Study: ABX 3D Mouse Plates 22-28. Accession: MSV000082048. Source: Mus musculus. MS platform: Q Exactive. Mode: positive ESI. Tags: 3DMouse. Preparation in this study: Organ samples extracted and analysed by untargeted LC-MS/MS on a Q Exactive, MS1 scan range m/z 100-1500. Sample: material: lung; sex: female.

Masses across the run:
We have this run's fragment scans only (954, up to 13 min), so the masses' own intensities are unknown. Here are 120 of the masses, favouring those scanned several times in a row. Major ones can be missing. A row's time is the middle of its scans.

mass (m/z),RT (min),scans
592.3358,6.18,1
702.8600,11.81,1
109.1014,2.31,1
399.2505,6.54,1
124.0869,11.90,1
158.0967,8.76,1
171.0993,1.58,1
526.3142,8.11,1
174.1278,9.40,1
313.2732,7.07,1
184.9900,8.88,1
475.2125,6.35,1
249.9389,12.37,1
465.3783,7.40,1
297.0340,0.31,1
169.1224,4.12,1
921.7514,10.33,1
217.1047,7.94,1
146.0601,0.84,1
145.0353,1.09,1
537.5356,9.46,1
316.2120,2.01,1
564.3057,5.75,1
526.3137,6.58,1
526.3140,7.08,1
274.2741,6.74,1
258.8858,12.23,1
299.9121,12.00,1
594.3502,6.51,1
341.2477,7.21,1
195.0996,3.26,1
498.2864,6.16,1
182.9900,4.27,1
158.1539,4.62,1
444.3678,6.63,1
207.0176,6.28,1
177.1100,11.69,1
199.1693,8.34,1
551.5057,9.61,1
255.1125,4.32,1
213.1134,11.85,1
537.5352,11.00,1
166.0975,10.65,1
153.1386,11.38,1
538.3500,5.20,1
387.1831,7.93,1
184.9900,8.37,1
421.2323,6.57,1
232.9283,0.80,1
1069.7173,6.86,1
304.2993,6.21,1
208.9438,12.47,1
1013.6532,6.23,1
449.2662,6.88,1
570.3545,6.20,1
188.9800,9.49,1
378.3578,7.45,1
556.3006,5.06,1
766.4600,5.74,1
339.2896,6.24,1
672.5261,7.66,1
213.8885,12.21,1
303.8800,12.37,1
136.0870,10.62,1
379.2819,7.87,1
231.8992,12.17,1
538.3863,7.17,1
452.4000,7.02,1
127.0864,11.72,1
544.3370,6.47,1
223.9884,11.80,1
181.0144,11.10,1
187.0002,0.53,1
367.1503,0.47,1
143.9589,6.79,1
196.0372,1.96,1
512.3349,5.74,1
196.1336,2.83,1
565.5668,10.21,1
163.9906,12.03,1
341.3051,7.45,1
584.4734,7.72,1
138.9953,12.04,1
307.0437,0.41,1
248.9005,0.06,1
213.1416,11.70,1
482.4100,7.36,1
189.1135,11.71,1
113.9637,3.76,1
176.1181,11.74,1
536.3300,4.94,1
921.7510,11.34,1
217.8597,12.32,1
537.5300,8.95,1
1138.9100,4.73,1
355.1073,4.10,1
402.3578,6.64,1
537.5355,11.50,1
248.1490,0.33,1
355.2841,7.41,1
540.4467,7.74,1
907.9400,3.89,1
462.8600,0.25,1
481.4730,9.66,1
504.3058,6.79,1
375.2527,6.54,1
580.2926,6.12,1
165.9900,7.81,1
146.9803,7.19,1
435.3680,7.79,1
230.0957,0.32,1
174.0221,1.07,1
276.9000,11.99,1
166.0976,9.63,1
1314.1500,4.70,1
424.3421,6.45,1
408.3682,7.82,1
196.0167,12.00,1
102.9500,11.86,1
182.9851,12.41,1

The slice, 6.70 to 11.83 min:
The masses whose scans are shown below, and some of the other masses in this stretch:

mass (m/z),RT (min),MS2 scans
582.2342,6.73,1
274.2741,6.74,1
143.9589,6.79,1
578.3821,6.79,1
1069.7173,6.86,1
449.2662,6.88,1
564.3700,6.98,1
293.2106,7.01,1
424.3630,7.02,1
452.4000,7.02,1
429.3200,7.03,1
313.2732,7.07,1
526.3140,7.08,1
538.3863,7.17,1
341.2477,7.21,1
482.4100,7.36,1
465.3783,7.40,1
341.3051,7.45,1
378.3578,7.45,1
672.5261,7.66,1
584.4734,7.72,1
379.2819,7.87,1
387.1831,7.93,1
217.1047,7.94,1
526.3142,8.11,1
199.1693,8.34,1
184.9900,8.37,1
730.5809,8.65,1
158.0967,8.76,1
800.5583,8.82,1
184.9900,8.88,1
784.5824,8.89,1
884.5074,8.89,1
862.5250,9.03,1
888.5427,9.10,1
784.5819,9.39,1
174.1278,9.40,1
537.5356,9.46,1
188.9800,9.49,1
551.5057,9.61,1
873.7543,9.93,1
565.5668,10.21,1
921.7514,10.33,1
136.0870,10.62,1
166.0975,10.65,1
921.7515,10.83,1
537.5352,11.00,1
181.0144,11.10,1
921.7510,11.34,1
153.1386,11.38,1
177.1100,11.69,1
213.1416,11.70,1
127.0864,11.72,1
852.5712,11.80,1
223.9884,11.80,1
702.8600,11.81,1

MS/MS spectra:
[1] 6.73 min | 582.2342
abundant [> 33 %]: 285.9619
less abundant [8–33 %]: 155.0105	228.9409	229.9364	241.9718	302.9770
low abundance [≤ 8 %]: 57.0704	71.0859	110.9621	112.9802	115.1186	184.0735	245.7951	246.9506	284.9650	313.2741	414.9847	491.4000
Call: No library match. No confident formula. Fragments with one fitting formula: 71.0859 C5H11+, 57.0704 C4H9+.

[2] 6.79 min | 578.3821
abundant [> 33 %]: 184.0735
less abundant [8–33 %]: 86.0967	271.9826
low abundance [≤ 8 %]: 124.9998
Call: C29H57NO8P+; most likely C29H56NO8P as [M+H]+. No structure assigned. Estimated probability 0.82. Class: Glycerophospholipids.
Annotated peaks: 86.0967 C5H12N+; 124.9998 C2H6O4P+; 184.0735 C5H15NO4P+

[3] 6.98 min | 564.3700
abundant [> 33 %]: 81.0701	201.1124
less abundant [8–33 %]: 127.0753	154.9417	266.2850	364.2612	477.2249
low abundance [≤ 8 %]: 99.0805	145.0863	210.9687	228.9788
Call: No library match. Ranked ion formulas (unconfirmed): C35H50NO5+, score 0.10. Fragments with one fitting formula: 145.0863 C7H13O3+, 127.0753 C7H11O2+, 81.0701 C6H9+.

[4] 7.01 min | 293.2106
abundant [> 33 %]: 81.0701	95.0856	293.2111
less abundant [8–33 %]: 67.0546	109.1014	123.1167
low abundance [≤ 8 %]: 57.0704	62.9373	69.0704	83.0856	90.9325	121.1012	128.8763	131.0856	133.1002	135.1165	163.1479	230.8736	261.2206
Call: Ion formula C18H29O3+; adduct and structure open. A better scan would help confirm this. Estimated probability 0.92.
Annotated peaks: 57.0704 C4H9+; 67.0546 C5H7+; 69.0704 C5H9+; 81.0701 C6H9+; 83.0856 C6H11+; 95.0856 C7H11+; 109.1014 C8H13+; 121.1012 C9H13+; 123.1167 C9H15+; 131.0856 C10H11+; 135.1165 C10H15+; 163.1479 C12H19+; 293.2111 precursor

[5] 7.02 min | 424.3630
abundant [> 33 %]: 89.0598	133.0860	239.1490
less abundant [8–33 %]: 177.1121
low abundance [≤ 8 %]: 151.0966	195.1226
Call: [M+NH4]+ of C22H46O6; probably Laureth-5, CCCCCCCCCCCCOCCOCCOCCOCCOCCO or a near isomer. Estimated probability 0.78. Class: Organooxygen compounds.
Ranked candidates for C22H46O6 [M+NH4]+: Laureth-5, CCCCCCCCCCCCOCCOCCOCCOCCOCCO: 49%; CCCCCCCCCCC(C)OCCOCCOCCOCCOCCO: 17%; CCCCCCCCCC(CC)OCCOCCOCCOCCOCCO: 9%; CCCCCCCC(CCCC)OCCOCCOCCOCCOCCO: 4%; other: 21%
Annotated peaks: 151.0966 C6H15O4+; 195.1226 C8H19O5+; 239.1490 C10H23O6+

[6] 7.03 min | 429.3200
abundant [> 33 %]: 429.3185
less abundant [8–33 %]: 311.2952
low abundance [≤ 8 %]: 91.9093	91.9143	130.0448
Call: Comes out with scan 5, and together they fit one molecule, C22H46O6, as [M+NH4]+ there and [M+Na]+ here. [M+Na]+ of C22H46O6; a weak lead is Laureth-5, CCCCCCCCCCCCOCCOCCOCCOCCOCCO or something close to it. Estimated probability 0.66. Class: Organooxygen compounds. This ion alone may not settle the call.
Annotated peaks: 311.2952 C20H39O2+; 429.3185 precursor

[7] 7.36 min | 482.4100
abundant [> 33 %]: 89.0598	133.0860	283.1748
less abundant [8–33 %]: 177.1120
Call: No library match. No confident formula. Fragments with one fitting formula: 133.0860 C6H13O3+, 89.0598 C4H9O2+. Often a marker: 133.0860 (polyethylene glycol unit), 89.0598 (polyethylene glycol unit); isomers are possible.

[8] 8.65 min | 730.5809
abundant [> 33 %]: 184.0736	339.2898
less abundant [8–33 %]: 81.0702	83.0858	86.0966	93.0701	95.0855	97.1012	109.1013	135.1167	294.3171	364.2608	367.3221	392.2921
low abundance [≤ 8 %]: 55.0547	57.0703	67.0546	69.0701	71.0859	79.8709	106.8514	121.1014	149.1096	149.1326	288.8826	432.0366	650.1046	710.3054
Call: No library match. No confident formula. Fragments with one fitting formula: 149.1326 C11H17+, 135.1167 C10H15+, 121.1014 C9H13+, 109.1013 C8H13+, 97.1012 C7H13+, 95.0855 C7H11+, 93.0701 C7H9+, 86.0966 C5H12N+, 83.0858 C6H11+, 81.0702 C6H9+, 71.0859 C5H11+, 69.0701 C5H9+, 67.0546 C5H7+, 57.0703 C4H9+.

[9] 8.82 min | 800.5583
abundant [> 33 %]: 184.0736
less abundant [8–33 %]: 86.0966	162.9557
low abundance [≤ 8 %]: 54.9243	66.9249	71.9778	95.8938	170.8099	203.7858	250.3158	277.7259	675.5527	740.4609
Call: Ion formula probably C45H80NNaO7P+. This ion alone may not settle the call. Estimated probability 0.72.
Annotated peaks: 86.0966 C5H12N+

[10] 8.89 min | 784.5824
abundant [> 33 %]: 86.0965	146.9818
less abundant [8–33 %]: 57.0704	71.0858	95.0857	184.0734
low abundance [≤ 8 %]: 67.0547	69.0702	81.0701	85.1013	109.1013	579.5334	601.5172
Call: Tentative: PC 34:0 (C42H84NO8P, [M+Na]+). Class: phosphatidylcholine.
Annotated peaks: 71.0858 C5H11+; 81.0701 C6H9+; 85.1013 C6H13+; 86.0965 C5H12N+; 95.0857 C7H11+; 109.1013 C8H13+; 146.9818 C2H5NaO4P+

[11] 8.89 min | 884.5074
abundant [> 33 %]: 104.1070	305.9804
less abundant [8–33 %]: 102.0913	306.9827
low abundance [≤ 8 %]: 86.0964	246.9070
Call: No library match. No confident formula. Fragments with one fitting formula: 104.1070 C5H14NO+, 102.0913 C5H12NO+. Often a marker: 104.1070 (choline); isomers are possible.

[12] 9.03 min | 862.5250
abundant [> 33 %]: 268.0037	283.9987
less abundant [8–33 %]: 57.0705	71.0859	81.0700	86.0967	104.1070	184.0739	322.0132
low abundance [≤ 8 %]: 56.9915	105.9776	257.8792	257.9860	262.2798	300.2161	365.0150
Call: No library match. No confident formula. Fragments with one fitting formula: 104.1070 C5H14NO+, 86.0967 C5H12N+, 81.0700 C6H9+, 71.0859 C5H11+, 57.0705 C4H9+.

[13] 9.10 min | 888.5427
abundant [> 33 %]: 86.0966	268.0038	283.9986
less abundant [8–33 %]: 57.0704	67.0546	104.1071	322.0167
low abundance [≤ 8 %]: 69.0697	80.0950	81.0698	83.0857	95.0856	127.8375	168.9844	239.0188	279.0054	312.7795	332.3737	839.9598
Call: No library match. No confident formula. Fragments with one fitting formula: 104.1071 C5H14NO+, 95.0856 C7H11+, 86.0966 C5H12N+, 83.0857 C6H11+, 81.0698 C6H9+, 69.0697 C5H9+, 67.0546 C5H7+, 57.0704 C4H9+. Often a marker: 86.0966 (leucine or isoleucine immonium); isomers are possible.

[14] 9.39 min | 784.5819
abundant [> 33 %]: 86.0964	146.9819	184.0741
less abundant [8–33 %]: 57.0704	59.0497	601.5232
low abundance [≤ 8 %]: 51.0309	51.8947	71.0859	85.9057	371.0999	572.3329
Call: Ion formula C42H84NNaO8P+; adduct and structure open. Estimated probability 0.95. Class: Glycerophospholipids.
Annotated peaks: 57.0704 C4H9+; 59.0497 C3H7O+; 71.0859 C5H11+; 86.0964 C5H12N+; 146.9819 C2H5NaO4P+; 572.3329 C27H52NNaO8P+

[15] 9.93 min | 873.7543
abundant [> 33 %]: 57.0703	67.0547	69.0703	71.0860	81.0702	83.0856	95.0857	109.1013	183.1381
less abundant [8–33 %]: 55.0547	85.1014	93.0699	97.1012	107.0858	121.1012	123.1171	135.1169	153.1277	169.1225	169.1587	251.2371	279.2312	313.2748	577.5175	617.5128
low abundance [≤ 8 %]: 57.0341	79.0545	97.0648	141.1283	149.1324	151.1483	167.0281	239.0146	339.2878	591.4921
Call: Ion formula probably C55H101O7+.
Annotated peaks: 55.0547 C4H7+; 57.0341 C3H5O+; 57.0703 C4H9+; 67.0547 C5H7+; 69.0703 C5H9+; 71.0860 C5H11+; 79.0545 C6H7+; 81.0702 C6H9+; 83.0856 C6H11+; 85.1014 C6H13+; 93.0699 C7H9+; 95.0857 C7H11+; 97.0648 C6H9O+; 97.1012 C7H13+; 107.0858 C8H11+; 109.1013 C8H13+; 121.1012 C9H13+; 123.1171 C9H15+; 135.1169 C10H15+; 141.1283 C9H17O+; 149.1324 C11H17+; 151.1483 C11H19+; 153.1277 C10H17O+; 169.1225 C10H17O2+; 169.1587 C11H21O+; 183.1381 C11H19O2+; 251.2371 C17H31O+; 279.2312 C18H31O2+; 313.2748 C19H37O3+; 577.5175 C37H69O4+; 617.5128 C39H69O5+

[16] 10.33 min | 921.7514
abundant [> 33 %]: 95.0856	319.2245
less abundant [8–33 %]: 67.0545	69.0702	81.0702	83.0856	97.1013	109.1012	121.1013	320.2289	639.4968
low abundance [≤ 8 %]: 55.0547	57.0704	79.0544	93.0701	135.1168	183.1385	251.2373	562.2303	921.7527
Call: Ion formula probably C57H102NaO7+.
Annotated peaks: 55.0547 C4H7+; 57.0704 C4H9+; 67.0545 C5H7+; 69.0702 C5H9+; 79.0544 C6H7+; 81.0702 C6H9+; 83.0856 C6H11+; 93.0701 C7H9+; 95.0856 C7H11+; 97.1013 C7H13+; 109.1012 C8H13+; 121.1013 C9H13+; 135.1168 C10H15+; 183.1385 C11H19O2+; 251.2373 C17H31O+; 319.2245 C18H32NaO3+; 921.7527 precursor

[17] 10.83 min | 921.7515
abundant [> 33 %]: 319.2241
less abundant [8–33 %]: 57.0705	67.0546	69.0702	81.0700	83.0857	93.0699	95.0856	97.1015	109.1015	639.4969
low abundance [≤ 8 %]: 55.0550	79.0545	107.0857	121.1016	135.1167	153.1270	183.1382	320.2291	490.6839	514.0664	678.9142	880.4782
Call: Ion formula probably C57H102NaO7+.
Annotated peaks: 55.0550 C4H7+; 57.0705 C4H9+; 67.0546 C5H7+; 69.0702 C5H9+; 79.0545 C6H7+; 81.0700 C6H9+; 83.0857 C6H11+; 93.0699 C7H9+; 95.0856 C7H11+; 97.1015 C7H13+; 107.0857 C8H11+; 109.1015 C8H13+; 121.1016 C9H13+; 135.1167 C10H15+; 153.1270 C10H17O+; 183.1382 C11H19O2+; 319.2241 C18H32NaO3+

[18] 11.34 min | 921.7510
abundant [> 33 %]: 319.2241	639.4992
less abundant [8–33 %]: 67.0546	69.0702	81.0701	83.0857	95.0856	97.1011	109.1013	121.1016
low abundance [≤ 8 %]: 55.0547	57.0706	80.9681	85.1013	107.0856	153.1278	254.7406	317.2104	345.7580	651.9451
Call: Ion formula probably C57H102NaO7+.
Annotated peaks: 55.0547 C4H7+; 57.0706 C4H9+; 67.0546 C5H7+; 69.0702 C5H9+; 81.0701 C6H9+; 83.0857 C6H11+; 85.1013 C6H13+; 95.0856 C7H11+; 97.1011 C7H13+; 107.0856 C8H11+; 109.1013 C8H13+; 121.1016 C9H13+; 153.1278 C10H17O+; 317.2104 C20H29O3+; 319.2241 C18H32NaO3+; 639.4992 C41H67O5+

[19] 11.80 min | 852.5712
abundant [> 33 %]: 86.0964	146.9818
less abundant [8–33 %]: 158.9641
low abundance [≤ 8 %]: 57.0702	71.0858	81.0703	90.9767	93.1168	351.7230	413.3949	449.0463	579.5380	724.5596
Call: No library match. No confident formula. Fragments with one fitting formula: 86.0964 C5H12N+, 81.0703 C6H9+, 71.0858 C5H11+, 57.0702 C4H9+. Often a marker: 86.0964 (leucine or isoleucine immonium); isomers are possible.

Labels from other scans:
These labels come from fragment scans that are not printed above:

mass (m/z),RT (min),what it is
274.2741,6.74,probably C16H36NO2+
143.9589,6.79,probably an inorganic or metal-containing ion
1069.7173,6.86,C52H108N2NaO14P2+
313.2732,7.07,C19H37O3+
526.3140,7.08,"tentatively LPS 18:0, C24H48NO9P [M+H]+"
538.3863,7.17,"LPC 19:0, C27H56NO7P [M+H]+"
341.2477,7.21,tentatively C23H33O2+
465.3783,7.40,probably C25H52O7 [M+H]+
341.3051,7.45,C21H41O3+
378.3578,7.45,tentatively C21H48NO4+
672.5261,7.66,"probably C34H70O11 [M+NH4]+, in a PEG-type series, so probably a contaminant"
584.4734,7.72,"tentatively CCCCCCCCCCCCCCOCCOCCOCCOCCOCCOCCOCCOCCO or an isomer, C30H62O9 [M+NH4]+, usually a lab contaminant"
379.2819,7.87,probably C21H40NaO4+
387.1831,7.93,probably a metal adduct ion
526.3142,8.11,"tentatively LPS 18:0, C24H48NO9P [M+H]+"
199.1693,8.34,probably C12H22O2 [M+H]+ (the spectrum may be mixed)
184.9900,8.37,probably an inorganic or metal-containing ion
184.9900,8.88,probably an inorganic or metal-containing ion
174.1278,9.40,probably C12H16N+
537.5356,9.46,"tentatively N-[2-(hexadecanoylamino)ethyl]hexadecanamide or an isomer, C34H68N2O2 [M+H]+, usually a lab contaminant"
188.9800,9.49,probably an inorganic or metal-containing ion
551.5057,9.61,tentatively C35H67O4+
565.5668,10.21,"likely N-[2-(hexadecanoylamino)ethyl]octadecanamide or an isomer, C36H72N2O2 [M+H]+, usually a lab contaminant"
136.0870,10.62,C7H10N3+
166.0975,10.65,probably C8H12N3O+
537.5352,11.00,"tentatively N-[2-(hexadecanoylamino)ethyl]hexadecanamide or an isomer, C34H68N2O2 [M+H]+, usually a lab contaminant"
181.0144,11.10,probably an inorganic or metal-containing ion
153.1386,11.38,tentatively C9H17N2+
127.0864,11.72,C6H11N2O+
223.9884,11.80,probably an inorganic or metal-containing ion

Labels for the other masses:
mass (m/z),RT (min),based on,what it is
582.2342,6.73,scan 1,not assigned
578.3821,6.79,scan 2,probably C29H56NO8P [M+H]+
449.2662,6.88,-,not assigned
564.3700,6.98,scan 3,not assigned
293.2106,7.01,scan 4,probably C18H29O3+
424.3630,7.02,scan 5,"likely Laureth-5 or an isomer, C22H46O6 [M+NH4]+, usually a lab contaminant"
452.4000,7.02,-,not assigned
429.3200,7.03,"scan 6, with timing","probably [M+Na]+ of the molecule that gives 424.3630 (likely Laureth-5 or an isomer), usually a lab contaminant"
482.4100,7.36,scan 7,not assigned
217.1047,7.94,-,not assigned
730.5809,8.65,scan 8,not assigned
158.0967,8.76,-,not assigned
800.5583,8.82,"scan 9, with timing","tentatively C45H80NNaO7P+, though it may just be [M+K]+ of the molecule that gives 784.5824 (tentatively PC 34:0 or an isomer)"
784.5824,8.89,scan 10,"tentatively PC 34:0 or an isomer, C42H84NO8P [M+Na]+"
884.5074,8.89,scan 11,not assigned
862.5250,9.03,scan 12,not assigned
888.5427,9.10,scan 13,not assigned
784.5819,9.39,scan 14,C42H84NNaO8P+
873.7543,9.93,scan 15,tentatively C55H101O7+
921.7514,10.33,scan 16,tentatively C57H102NaO7+
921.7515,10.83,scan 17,tentatively C57H102NaO7+
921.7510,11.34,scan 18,tentatively C57H102NaO7+
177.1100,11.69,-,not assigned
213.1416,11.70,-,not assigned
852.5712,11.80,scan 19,not assigned
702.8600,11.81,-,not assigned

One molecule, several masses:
- At 7.02 min, 2 masses probably come from one molecule, likely Laureth-5 or an isomer (C22H46O6), usually a lab contaminant: 424.3630 [M+NH4]+ and 429.3200 [M+Na]+.